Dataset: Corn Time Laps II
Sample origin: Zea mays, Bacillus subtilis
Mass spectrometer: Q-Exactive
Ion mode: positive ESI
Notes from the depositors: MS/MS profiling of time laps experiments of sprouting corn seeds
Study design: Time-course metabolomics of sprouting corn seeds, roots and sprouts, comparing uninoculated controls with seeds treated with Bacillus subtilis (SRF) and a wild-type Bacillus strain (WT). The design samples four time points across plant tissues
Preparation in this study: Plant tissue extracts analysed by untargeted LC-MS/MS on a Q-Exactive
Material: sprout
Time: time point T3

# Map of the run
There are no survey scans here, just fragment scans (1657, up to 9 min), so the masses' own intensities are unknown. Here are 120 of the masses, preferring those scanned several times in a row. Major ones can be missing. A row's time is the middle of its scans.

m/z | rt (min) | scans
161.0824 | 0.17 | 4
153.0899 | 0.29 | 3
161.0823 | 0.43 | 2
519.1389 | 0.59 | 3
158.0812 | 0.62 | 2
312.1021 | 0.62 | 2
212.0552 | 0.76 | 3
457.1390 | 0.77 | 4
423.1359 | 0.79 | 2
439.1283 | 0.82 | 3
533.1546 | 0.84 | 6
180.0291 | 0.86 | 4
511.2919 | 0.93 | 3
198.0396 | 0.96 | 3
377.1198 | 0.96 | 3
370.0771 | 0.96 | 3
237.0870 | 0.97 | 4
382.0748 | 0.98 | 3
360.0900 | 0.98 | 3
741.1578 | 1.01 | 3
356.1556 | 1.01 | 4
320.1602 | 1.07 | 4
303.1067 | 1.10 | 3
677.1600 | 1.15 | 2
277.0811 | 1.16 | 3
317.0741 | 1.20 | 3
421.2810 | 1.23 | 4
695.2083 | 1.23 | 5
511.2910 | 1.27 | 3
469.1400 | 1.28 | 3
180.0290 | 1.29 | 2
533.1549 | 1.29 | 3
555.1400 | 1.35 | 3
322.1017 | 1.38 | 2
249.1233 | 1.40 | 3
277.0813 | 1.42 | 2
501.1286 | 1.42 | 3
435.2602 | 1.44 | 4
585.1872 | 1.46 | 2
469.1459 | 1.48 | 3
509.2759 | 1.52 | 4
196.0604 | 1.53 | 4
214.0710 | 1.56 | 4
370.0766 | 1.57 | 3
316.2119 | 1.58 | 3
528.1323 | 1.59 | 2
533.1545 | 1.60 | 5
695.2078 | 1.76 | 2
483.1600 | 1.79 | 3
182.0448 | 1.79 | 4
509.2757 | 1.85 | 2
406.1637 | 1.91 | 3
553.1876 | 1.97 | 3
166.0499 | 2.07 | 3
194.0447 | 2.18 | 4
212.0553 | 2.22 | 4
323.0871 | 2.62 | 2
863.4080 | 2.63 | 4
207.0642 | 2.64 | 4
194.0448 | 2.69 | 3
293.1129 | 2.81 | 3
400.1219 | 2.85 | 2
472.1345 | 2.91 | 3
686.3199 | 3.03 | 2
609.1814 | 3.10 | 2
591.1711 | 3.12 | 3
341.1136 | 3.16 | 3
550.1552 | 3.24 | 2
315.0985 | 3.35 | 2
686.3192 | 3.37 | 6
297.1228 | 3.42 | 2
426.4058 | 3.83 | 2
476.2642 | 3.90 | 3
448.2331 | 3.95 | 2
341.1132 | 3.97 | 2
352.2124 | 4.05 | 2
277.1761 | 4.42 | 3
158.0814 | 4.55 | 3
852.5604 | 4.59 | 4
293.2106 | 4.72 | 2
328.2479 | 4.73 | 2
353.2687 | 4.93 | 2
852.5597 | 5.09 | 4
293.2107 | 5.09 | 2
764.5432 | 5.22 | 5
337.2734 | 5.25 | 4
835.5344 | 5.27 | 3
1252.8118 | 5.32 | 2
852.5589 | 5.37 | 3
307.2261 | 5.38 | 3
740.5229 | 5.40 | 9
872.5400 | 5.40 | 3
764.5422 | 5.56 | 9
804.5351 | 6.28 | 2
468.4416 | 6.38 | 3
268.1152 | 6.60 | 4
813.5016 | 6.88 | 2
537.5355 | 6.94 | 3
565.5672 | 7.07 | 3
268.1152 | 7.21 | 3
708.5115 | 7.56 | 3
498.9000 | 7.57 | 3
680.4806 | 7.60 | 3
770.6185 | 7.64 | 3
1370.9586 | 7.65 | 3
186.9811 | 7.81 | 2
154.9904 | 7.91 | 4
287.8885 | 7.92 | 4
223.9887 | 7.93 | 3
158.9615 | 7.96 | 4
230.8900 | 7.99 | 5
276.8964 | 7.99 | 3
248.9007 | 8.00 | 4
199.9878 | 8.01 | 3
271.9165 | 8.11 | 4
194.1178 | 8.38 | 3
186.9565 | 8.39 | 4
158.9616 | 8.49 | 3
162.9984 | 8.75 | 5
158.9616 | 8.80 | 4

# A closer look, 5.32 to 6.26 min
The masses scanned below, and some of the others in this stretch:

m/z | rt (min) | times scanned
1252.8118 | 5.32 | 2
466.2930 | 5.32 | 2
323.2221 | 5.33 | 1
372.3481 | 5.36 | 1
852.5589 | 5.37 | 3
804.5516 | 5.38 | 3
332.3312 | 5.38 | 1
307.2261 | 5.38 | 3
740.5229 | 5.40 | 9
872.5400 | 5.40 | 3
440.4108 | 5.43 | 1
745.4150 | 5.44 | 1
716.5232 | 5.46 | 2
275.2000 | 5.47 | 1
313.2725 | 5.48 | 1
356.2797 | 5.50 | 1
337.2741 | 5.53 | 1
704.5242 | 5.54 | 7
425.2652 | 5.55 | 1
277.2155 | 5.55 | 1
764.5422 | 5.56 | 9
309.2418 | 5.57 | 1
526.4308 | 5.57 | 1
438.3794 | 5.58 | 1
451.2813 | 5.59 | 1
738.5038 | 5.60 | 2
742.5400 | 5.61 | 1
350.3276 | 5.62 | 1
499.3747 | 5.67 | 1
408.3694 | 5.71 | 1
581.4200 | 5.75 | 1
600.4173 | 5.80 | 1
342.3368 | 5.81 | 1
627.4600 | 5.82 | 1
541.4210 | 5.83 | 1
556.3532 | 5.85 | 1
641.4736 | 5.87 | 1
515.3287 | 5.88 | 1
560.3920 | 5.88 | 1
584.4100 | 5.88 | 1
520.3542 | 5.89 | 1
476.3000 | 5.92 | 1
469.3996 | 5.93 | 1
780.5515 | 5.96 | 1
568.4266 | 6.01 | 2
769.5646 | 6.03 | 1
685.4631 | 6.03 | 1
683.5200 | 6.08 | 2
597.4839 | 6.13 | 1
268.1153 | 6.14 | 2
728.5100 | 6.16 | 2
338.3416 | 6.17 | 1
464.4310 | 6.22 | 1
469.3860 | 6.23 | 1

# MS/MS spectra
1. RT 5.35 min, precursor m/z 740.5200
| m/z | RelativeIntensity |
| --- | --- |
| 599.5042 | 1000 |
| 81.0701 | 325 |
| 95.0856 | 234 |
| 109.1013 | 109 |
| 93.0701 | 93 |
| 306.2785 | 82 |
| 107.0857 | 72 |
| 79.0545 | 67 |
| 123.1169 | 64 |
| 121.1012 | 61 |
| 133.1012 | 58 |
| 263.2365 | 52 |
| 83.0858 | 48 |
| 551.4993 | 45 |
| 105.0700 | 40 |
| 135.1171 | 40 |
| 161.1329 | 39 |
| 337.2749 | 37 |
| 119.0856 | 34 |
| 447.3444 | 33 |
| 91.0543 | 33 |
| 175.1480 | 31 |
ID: PE 36:4, C41H74NO8P, [M+H]+; phosphatidylethanolamine by its class-specific fragments.
Fragment ions:
- 599.5042 C39H67O4+
- 306.2785 C20H36NO+
- 263.2365 C18H31O+
- 133.1012 C10H13+
- 123.1169 C9H15+
- 121.1012 C9H13+
- 109.1013 C8H13+
- 107.0857 C8H11+
- 105.0700 C8H9+
- 95.0856 C7H11+
- 93.0701 C7H9+
- 83.0858 C6H11+
- 81.0701 C6H9+
- 79.0545 C6H7+

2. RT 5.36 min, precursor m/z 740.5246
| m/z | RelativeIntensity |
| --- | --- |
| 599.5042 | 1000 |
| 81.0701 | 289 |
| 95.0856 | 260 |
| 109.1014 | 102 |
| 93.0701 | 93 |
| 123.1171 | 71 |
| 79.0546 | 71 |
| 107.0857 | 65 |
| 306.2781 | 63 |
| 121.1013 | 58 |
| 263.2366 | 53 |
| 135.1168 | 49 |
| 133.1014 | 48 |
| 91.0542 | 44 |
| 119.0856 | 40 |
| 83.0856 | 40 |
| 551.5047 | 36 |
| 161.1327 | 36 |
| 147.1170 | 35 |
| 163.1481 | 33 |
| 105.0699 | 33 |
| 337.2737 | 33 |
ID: PE 36:4, C41H74NO8P, [M+H]+; phosphatidylethanolamine by its class-specific fragments.
Fragment ions:
- 599.5042 C39H67O4+
- 306.2781 C20H36NO+
- 263.2366 C18H31O+
- 135.1168 C10H15+
- 133.1014 C10H13+
- 123.1171 C9H15+
- 121.1013 C9H13+
- 119.0856 C9H11+
- 109.1014 C8H13+
- 107.0857 C8H11+
- 95.0856 C7H11+
- 93.0701 C7H9+
- 91.0542 C7H7+
- 83.0856 C6H11+
- 81.0701 C6H9+
- 79.0546 C6H7+

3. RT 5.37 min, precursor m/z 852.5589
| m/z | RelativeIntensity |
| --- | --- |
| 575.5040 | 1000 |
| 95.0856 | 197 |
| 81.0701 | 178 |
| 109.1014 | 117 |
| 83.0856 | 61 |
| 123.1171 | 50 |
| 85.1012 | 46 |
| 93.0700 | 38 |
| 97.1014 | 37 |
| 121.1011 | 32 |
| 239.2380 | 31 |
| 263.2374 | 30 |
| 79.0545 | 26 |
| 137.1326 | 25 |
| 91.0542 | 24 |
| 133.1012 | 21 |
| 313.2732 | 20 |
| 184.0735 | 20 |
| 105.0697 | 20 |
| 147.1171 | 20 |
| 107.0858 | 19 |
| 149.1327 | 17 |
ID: Fragments are those of a phosphatidylinositol. Mass fits PI 34:2, C43H79O13P, as [M+NH4]+.
Fragment ions:
- 575.5040 C37H67O4+
- 123.1171 C9H15+
- 109.1014 C8H13+
- 95.0856 C7H11+
- 85.1012 C6H13+
- 83.0856 C6H11+
- 81.0701 C6H9+

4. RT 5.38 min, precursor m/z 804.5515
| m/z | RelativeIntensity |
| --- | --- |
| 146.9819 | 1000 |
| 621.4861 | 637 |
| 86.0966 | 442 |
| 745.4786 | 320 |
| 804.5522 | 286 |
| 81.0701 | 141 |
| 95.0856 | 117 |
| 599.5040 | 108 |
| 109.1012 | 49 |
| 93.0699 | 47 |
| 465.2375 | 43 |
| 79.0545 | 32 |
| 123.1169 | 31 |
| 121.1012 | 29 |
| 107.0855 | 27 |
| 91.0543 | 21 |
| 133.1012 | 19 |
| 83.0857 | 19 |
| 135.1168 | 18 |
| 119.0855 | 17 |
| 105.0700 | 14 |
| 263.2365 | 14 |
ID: The ion is C44H80NNaO8P+. Confidence 1.00. Class: Glycerophospholipids.
Fragment ions:
- 804.5522 precursor
- 745.4786 C41H71NaO8P+ (C3H9N lost)
- 465.2375 C23H39NaO6P+
- 146.9819 C2H5NaO4P+
- 109.1012 C8H13+
- 95.0856 C7H11+
- 93.0699 C7H9+
- 86.0966 C5H12N+
- 81.0701 C6H9+

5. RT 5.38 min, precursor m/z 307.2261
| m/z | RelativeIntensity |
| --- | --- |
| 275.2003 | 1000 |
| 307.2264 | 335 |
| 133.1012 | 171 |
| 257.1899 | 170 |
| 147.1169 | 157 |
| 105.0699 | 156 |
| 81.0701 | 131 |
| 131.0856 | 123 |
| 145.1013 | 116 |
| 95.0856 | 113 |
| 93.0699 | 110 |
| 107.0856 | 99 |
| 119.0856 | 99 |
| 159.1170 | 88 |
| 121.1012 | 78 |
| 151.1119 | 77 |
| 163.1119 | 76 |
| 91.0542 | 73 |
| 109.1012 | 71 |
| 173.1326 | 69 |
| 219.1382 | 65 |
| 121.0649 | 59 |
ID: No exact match. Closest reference: 8-[3-oxo-2-[(E)-pent-2-enyl]cyclopenten-1-yl]octanoic acid, CCC=CCC1=C(CCCCCCCC(=O)O)CCC1=O ([M+H]+ 293.2111), shifted by +14.0157 (+CH2). (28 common, 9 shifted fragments) That gives C19H30O3 ([M+H]+). Likely change: one more CH2 (methylated form or homolog). The formula is firmer than the structure.
Fragment ions:
- 307.2264 precursor
- 275.2003 C18H27O2+ (CH4O lost)
- 257.1899 C18H25O+
- 219.1382 C14H19O2+ (C5H12O lost)
- 173.1326 C13H17+
- 163.1119 C11H15O+
- 159.1170 C12H15+
- 151.1119 C10H15O+
- 147.1169 C11H15+
- 145.1013 C11H13+
- 133.1012 C10H13+
- 131.0856 C10H11+
- 121.1012 C9H13+
- 121.0649 C8H9O+
- 119.0856 C9H11+
- 109.1012 C8H13+
- 107.0856 C8H11+
- 105.0699 C8H9+
- 95.0856 C7H11+
- 93.0699 C7H9+
- 91.0542 C7H7+
- 81.0701 C6H9+

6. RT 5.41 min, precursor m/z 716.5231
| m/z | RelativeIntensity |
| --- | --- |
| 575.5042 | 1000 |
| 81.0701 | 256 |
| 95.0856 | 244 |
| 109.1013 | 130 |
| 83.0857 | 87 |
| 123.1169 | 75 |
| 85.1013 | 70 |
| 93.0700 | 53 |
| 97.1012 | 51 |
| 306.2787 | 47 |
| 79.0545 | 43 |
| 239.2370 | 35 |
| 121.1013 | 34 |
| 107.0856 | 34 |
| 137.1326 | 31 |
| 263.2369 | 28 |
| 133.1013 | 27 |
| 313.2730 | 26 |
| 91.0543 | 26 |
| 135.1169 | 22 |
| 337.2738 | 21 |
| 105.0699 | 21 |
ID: [M+H]+ of PE 34:2, C39H74NO8P (rule-based lipid annotation). Sum composition; the individual chains are not resolved.
Fragment ions:
- 575.5042 C37H67O4+
- 306.2787 C20H36NO+
- 123.1169 C9H15+
- 109.1013 C8H13+
- 97.1012 C7H13+
- 95.0856 C7H11+
- 93.0700 C7H9+
- 85.1013 C6H13+
- 83.0857 C6H11+
- 81.0701 C6H9+
- 79.0545 C6H7+

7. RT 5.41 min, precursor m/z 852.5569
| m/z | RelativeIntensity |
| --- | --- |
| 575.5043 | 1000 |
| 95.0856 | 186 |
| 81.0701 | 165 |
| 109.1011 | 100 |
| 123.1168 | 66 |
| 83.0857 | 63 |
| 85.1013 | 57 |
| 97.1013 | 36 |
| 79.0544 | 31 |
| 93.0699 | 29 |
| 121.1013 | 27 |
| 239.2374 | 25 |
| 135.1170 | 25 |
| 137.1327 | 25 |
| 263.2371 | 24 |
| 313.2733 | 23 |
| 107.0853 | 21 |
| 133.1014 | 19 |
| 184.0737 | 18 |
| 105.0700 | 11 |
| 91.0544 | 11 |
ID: Fragments are those of a phosphatidylinositol. Mass fits PI 34:2, C43H79O13P, as [M+NH4]+.
Fragment ions:
- 575.5043 C37H67O4+
- 123.1168 C9H15+
- 109.1011 C8H13+
- 95.0856 C7H11+
- 85.1013 C6H13+
- 83.0857 C6H11+
- 81.0701 C6H9+

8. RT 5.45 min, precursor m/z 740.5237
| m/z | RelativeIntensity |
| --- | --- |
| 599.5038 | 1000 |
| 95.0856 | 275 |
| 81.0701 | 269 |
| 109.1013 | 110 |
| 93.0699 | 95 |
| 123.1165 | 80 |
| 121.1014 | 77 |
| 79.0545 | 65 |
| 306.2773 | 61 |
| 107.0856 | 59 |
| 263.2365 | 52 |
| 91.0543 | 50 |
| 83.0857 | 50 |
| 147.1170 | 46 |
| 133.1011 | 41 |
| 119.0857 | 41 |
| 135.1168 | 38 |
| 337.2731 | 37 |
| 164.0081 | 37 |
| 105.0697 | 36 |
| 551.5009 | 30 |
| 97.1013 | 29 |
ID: Lipid: PE 36:4 (C41H74NO8P, [M+H]+).
Fragment ions:
- 599.5038 C39H67O4+
- 263.2365 C18H31O+
- 147.1170 C11H15+
- 133.1011 C10H13+
- 123.1165 C9H15+
- 121.1014 C9H13+
- 119.0857 C9H11+
- 109.1013 C8H13+
- 107.0856 C8H11+
- 95.0856 C7H11+
- 93.0699 C7H9+
- 91.0543 C7H7+
- 83.0857 C6H11+
- 81.0701 C6H9+
- 79.0545 C6H7+

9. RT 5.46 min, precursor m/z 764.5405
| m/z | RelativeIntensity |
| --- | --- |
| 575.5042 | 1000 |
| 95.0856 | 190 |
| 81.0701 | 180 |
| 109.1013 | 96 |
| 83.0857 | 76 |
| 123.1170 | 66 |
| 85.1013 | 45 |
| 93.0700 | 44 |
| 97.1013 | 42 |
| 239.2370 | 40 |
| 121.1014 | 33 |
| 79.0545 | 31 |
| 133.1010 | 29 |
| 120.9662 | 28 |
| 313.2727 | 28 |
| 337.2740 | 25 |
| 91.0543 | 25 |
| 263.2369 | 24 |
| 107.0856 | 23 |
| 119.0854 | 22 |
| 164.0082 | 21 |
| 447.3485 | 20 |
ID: phosphatidylglycerol (or its isomer BMP); PG 34:2; C40H75O10P; [M+NH4]+.
Fragment ions:
- 575.5042 C37H67O4+
- 239.2370 C16H31O+
- 123.1170 C9H15+
- 109.1013 C8H13+
- 97.1013 C7H13+
- 95.0856 C7H11+
- 93.0700 C7H9+
- 85.1013 C6H13+
- 83.0857 C6H11+
- 81.0701 C6H9+

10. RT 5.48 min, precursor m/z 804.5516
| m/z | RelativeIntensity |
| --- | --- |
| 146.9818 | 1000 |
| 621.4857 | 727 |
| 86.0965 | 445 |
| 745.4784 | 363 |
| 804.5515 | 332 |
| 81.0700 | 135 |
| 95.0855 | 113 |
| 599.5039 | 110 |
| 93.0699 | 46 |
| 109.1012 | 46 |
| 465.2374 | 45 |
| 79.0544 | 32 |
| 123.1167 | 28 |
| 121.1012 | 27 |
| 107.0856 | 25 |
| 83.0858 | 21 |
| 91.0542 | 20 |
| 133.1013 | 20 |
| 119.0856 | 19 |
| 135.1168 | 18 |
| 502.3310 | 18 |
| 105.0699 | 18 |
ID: The ion is C44H80NNaO8P+. Confidence 1.00.
Fragment ions:
- 804.5515 precursor
- 745.4784 C41H71NaO8P+ (C3H9N lost)
- 465.2374 C23H39NaO6P+
- 146.9818 C2H5NaO4P+
- 109.1012 C8H13+
- 95.0855 C7H11+
- 93.0699 C7H9+
- 86.0965 C5H12N+
- 81.0700 C6H9+

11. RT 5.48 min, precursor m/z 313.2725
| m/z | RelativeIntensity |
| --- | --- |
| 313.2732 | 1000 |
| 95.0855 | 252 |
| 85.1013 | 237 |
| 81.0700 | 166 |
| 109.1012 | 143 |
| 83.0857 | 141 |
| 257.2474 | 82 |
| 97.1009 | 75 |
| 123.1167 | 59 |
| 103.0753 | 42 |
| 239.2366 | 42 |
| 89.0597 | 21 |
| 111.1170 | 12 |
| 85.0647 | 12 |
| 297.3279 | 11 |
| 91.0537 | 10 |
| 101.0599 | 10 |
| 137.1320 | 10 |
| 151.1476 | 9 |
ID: The ion is C19H37O3+. Confidence 1.00. Class: Glycerolipids.
Fragment ions:
- 313.2732 precursor
- 257.2474 C16H33O2+ (C3H4O lost)
- 239.2366 C16H31O+ (C3H6O2 lost)
- 123.1167 C9H15+
- 111.1170 C8H15+
- 109.1012 C8H13+
- 103.0753 C5H11O2+
- 101.0599 C5H9O2+
- 97.1009 C7H13+
- 95.0855 C7H11+
- 91.0537 C7H7+
- 85.1013 C6H13+
- 85.0647 C5H9O+
- 83.0857 C6H11+
- 81.0700 C6H9+

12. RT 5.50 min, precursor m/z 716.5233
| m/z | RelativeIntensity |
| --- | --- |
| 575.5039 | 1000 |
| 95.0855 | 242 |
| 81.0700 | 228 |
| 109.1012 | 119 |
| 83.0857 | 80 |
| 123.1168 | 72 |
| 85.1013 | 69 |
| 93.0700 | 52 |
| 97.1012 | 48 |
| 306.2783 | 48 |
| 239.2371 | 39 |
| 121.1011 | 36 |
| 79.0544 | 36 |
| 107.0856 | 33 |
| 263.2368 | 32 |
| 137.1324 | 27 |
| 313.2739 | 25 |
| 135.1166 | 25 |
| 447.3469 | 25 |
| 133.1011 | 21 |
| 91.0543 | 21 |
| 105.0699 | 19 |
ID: Level 3: PE 34:2 | C39H74NO8P | [M+H]+.
Fragment ions:
- 575.5039 C37H67O4+
- 306.2783 C20H36NO+
- 123.1168 C9H15+
- 109.1012 C8H13+
- 97.1012 C7H13+
- 95.0855 C7H11+
- 93.0700 C7H9+
- 85.1013 C6H13+
- 83.0857 C6H11+
- 81.0700 C6H9+

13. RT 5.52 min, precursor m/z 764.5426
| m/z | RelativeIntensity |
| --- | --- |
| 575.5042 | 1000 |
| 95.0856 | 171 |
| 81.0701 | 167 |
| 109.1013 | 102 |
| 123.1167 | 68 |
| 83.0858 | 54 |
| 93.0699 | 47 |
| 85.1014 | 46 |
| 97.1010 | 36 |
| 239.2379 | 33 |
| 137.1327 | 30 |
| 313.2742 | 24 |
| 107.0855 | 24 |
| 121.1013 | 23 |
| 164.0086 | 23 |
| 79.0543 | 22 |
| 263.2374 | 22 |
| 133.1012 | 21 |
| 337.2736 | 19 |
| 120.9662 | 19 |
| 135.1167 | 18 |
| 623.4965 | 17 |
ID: phosphatidylglycerol (or its isomer BMP); PG 34:2; C40H75O10P; [M+NH4]+.
Fragment ions:
- 575.5042 C37H67O4+
- 123.1167 C9H15+
- 109.1013 C8H13+
- 95.0856 C7H11+
- 93.0699 C7H9+
- 85.1014 C6H13+
- 83.0858 C6H11+
- 81.0701 C6H9+

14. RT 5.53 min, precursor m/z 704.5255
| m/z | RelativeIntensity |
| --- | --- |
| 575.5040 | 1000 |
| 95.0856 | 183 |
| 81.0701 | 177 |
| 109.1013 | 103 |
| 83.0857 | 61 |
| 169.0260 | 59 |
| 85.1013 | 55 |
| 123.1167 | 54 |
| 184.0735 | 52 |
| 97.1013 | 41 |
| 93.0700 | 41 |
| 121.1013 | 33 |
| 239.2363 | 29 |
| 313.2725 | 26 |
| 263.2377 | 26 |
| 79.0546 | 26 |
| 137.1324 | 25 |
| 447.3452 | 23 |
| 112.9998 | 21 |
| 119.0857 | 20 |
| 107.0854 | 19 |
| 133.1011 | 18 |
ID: The ion is C38H75NO8P+. Confidence 1.00. Class: Glycerophospholipids.
Fragment ions:
- 575.5040 C37H67O4+
- 184.0735 C5H15NO4P+
- 169.0260 C4H10O5P+
- 123.1167 C9H15+
- 109.1013 C8H13+
- 97.1013 C7H13+
- 95.0856 C7H11+
- 93.0700 C7H9+
- 85.1013 C6H13+
- 83.0857 C6H11+
- 81.0701 C6H9+

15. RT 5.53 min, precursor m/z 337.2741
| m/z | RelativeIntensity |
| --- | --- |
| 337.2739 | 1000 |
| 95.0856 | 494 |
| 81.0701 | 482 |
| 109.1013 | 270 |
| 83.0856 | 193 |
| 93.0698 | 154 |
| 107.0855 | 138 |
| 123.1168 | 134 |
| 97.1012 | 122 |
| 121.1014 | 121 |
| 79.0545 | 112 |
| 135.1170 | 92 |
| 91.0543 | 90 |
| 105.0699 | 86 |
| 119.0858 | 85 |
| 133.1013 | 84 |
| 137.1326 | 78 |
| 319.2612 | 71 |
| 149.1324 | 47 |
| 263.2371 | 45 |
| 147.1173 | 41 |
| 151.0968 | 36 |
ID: The ion is C21H37O3+. Confidence 1.00.
Fragment ions:
- 337.2739 precursor
- 263.2371 C18H31O+ (C3H6O2 lost)
- 149.1324 C11H17+
- 147.1173 C11H15+
- 137.1326 C10H17+
- 135.1170 C10H15+
- 133.1013 C10H13+
- 123.1168 C9H15+
- 121.1014 C9H13+
- 119.0858 C9H11+
- 109.1013 C8H13+
- 107.0855 C8H11+
- 105.0699 C8H9+
- 97.1012 C7H13+
- 95.0856 C7H11+
- 93.0698 C7H9+
- 91.0543 C7H7+
- 83.0856 C6H11+
- 81.0701 C6H9+
- 79.0545 C6H7+

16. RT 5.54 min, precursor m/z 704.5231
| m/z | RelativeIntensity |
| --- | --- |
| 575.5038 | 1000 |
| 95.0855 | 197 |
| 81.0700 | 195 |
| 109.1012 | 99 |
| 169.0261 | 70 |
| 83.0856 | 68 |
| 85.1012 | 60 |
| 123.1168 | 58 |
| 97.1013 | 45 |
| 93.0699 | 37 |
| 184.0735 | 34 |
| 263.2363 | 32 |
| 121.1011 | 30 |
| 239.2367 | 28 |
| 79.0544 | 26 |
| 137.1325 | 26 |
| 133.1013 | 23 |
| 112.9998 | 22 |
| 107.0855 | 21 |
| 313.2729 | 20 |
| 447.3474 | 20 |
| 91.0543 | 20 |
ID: The ion is C38H75NO8P+. Confidence 1.00. Class: Glycerophospholipids.
Fragment ions:
- 575.5038 C37H67O4+
- 169.0261 C4H10O5P+
- 123.1168 C9H15+
- 109.1012 C8H13+
- 97.1013 C7H13+
- 95.0855 C7H11+
- 85.1012 C6H13+
- 83.0856 C6H11+
- 81.0700 C6H9+

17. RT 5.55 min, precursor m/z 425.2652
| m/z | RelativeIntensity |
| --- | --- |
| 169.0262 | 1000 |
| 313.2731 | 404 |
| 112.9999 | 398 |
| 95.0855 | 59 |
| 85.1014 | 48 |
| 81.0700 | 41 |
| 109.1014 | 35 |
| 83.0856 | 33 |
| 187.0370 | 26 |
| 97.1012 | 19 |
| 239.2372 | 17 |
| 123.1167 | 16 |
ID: [M+H]+ of C20H41O7P; a weak lead is CCCCCCCCCCCCCCCC(=O)OCC(O)COP(=O)(O)OC or something close to it. Confidence 0.62. Class: Glycerophospholipids.
Fragment ions:
- 313.2731 C19H37O3+
- 169.0262 C4H10O5P+
- 112.9999 CH6O4P+
- 95.0855 C7H11+
- 85.1014 C6H13+
- 81.0700 C6H9+

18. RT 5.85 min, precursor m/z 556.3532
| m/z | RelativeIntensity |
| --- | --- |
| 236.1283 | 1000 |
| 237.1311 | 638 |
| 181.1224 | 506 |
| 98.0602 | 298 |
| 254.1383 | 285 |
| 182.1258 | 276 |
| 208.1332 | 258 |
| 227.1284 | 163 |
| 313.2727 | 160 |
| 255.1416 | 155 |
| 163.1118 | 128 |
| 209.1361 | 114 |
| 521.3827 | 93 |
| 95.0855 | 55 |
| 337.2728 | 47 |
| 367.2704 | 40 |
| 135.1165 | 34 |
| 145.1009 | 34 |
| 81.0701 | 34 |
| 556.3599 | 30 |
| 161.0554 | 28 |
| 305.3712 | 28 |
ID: Best ion formula, uncertain: C33H51NO4P+. This ion alone may not settle the call.

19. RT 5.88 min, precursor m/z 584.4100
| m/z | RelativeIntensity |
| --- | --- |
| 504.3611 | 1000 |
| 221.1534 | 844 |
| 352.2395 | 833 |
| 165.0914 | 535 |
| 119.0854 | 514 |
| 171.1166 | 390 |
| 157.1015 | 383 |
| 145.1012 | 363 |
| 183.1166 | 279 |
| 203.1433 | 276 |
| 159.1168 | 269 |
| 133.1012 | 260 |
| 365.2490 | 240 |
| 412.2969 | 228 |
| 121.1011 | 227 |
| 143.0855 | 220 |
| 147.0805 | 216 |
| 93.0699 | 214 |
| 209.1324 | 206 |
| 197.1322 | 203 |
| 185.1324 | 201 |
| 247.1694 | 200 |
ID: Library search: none. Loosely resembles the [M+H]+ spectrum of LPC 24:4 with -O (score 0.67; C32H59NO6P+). Formula candidates: C39H54NO3+, score 0.59. Assuming C39H54NO3+: assigned product ions: 504.3611 C37H46N+, 365.2490 C25H33O2+, 247.1694 C16H23O2+, 221.1534 C14H21O2+, 209.1324 C16H17+, 203.1433 C14H19O+, 197.1322 C15H17+, 185.1324 C14H17+, 183.1166 C14H15+, 171.1166 C13H15+, 165.0914 C10H13O2+, 159.1168 C12H15+, 157.1015 C12H13+, 147.0805 C10H11O+, 145.1012 C11H13+, 143.0855 C11H11+, 133.1012 C10H13+, 121.1011 C9H13+, 119.0854 C9H11+, 93.0699 C7H9+.

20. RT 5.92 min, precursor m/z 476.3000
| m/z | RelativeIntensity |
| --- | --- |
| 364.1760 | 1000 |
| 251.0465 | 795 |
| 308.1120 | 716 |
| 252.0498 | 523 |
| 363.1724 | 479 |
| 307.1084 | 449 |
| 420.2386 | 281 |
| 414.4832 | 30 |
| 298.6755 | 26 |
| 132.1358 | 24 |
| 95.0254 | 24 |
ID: The ion is C28H44O4P+. What was isolated is the M+1 isotope of that ion.

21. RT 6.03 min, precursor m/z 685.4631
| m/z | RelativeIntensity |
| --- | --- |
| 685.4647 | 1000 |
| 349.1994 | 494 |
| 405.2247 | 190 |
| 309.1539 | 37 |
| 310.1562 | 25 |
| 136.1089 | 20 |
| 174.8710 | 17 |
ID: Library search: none. Formula candidates: C39H66NaO8+, score 0.08.

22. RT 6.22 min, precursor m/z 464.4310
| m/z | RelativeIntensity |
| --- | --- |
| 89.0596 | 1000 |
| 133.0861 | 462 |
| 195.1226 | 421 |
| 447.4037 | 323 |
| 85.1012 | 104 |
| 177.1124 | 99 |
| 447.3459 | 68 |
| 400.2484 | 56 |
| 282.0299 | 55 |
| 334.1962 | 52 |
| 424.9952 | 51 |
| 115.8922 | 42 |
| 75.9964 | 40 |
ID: [M+NH4]+ of C26H54O5; a weak lead is 2-[2-[2-(2-octadecoxyethoxy)ethoxy]ethoxy]ethanol, CCCCCCCCCCCCCCCCCCOCCOCCOCCOCCO or something close to it. Confidence 0.68. Class: Organooxygen compounds.
Fragment ions:
- 447.4037 C26H55O5+ (NH3 lost)
- 195.1226 C8H19O5+
- 85.1012 C6H13+

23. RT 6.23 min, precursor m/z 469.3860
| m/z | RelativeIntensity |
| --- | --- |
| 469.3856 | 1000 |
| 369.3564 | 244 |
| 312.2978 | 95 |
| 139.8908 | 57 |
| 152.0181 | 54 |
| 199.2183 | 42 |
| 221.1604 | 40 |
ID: Comes out with scan 22, and together they fit one molecule, C26H54O5, as [M+NH4]+ there and [M+Na]+ here. That would make the ion C26H54NaO5+.

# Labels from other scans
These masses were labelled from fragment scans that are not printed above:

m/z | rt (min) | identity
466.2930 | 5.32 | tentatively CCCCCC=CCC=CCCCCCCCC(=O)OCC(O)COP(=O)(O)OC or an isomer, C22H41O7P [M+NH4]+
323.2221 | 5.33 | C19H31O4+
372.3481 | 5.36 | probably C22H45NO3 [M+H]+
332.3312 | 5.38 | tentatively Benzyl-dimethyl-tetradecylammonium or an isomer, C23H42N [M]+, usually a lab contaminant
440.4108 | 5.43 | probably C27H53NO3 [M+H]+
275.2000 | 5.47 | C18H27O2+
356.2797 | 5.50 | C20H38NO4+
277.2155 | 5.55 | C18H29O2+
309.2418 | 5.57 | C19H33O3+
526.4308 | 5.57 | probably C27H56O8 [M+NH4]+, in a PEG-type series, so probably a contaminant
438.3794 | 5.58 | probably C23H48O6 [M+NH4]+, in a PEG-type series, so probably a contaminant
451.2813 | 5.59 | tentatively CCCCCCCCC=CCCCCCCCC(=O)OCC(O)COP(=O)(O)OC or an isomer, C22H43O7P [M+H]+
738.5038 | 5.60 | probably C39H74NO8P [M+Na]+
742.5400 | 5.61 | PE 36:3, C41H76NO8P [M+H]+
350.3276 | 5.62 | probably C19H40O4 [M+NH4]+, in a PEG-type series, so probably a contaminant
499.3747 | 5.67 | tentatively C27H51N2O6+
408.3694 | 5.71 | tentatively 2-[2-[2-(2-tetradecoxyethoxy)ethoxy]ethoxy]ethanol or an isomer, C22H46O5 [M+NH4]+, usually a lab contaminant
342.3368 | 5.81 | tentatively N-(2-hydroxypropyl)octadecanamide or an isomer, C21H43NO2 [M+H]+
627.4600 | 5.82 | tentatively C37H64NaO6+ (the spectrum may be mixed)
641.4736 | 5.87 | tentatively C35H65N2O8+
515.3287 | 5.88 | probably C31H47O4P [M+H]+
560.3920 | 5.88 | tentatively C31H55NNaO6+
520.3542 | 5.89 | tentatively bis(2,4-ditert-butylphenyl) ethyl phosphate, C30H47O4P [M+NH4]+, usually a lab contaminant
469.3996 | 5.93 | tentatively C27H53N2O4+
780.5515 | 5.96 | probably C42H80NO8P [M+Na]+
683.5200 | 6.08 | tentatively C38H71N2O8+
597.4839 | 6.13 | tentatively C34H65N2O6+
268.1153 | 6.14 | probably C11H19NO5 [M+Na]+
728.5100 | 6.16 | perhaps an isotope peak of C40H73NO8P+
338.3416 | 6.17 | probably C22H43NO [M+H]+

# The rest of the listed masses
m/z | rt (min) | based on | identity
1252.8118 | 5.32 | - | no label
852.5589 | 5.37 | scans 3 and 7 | PI 34:2, C43H79O13P [M+NH4]+
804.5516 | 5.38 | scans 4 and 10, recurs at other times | C44H80NNaO8P+ (perhaps background, or a peak's tail)
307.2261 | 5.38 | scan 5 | probably C19H30O3 [M+H]+
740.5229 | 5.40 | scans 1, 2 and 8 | PE 36:4, C41H74NO8P [M+H]+
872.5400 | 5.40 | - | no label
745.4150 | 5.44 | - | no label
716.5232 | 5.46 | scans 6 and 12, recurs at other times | PE 34:2, C39H74NO8P [M+H]+ (perhaps background, or a peak's tail)
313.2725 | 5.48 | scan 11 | C19H37O3+
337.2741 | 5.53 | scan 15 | C21H37O3+
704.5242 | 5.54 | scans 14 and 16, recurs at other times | C38H75NO8P+ (perhaps background, or a peak's tail)
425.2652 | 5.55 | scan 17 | tentatively CCCCCCCCCCCCCCCC(=O)OCC(O)COP(=O)(O)OC or an isomer, C20H41O7P [M+H]+
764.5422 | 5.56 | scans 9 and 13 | PG 34:2 or its isomer BMP, C40H75O10P [M+NH4]+
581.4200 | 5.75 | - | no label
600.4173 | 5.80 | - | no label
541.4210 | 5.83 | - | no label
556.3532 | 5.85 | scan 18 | tentatively C33H51NO4P+
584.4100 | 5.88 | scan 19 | no label
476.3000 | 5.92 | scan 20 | perhaps an isotope peak of C28H44O4P+
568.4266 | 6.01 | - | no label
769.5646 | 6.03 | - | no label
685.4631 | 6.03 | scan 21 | no label
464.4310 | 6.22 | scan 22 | tentatively 2-[2-[2-(2-octadecoxyethoxy)ethoxy]ethoxy]ethanol or an isomer, C26H54O5 [M+NH4]+, usually a lab contaminant
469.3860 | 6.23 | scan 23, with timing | probably [M+Na]+ of the molecule that gives 464.4310 (C26H54O5), usually a lab contaminant

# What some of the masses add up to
- At 6.22 min, 2 masses probably come from one molecule, tentatively 2-[2-[2-(2-octadecoxyethoxy)ethoxy]ethoxy]ethanol or an isomer (C26H54O5), usually a lab contaminant: 464.4310 [M+NH4]+ and 469.3860 [M+Na]+.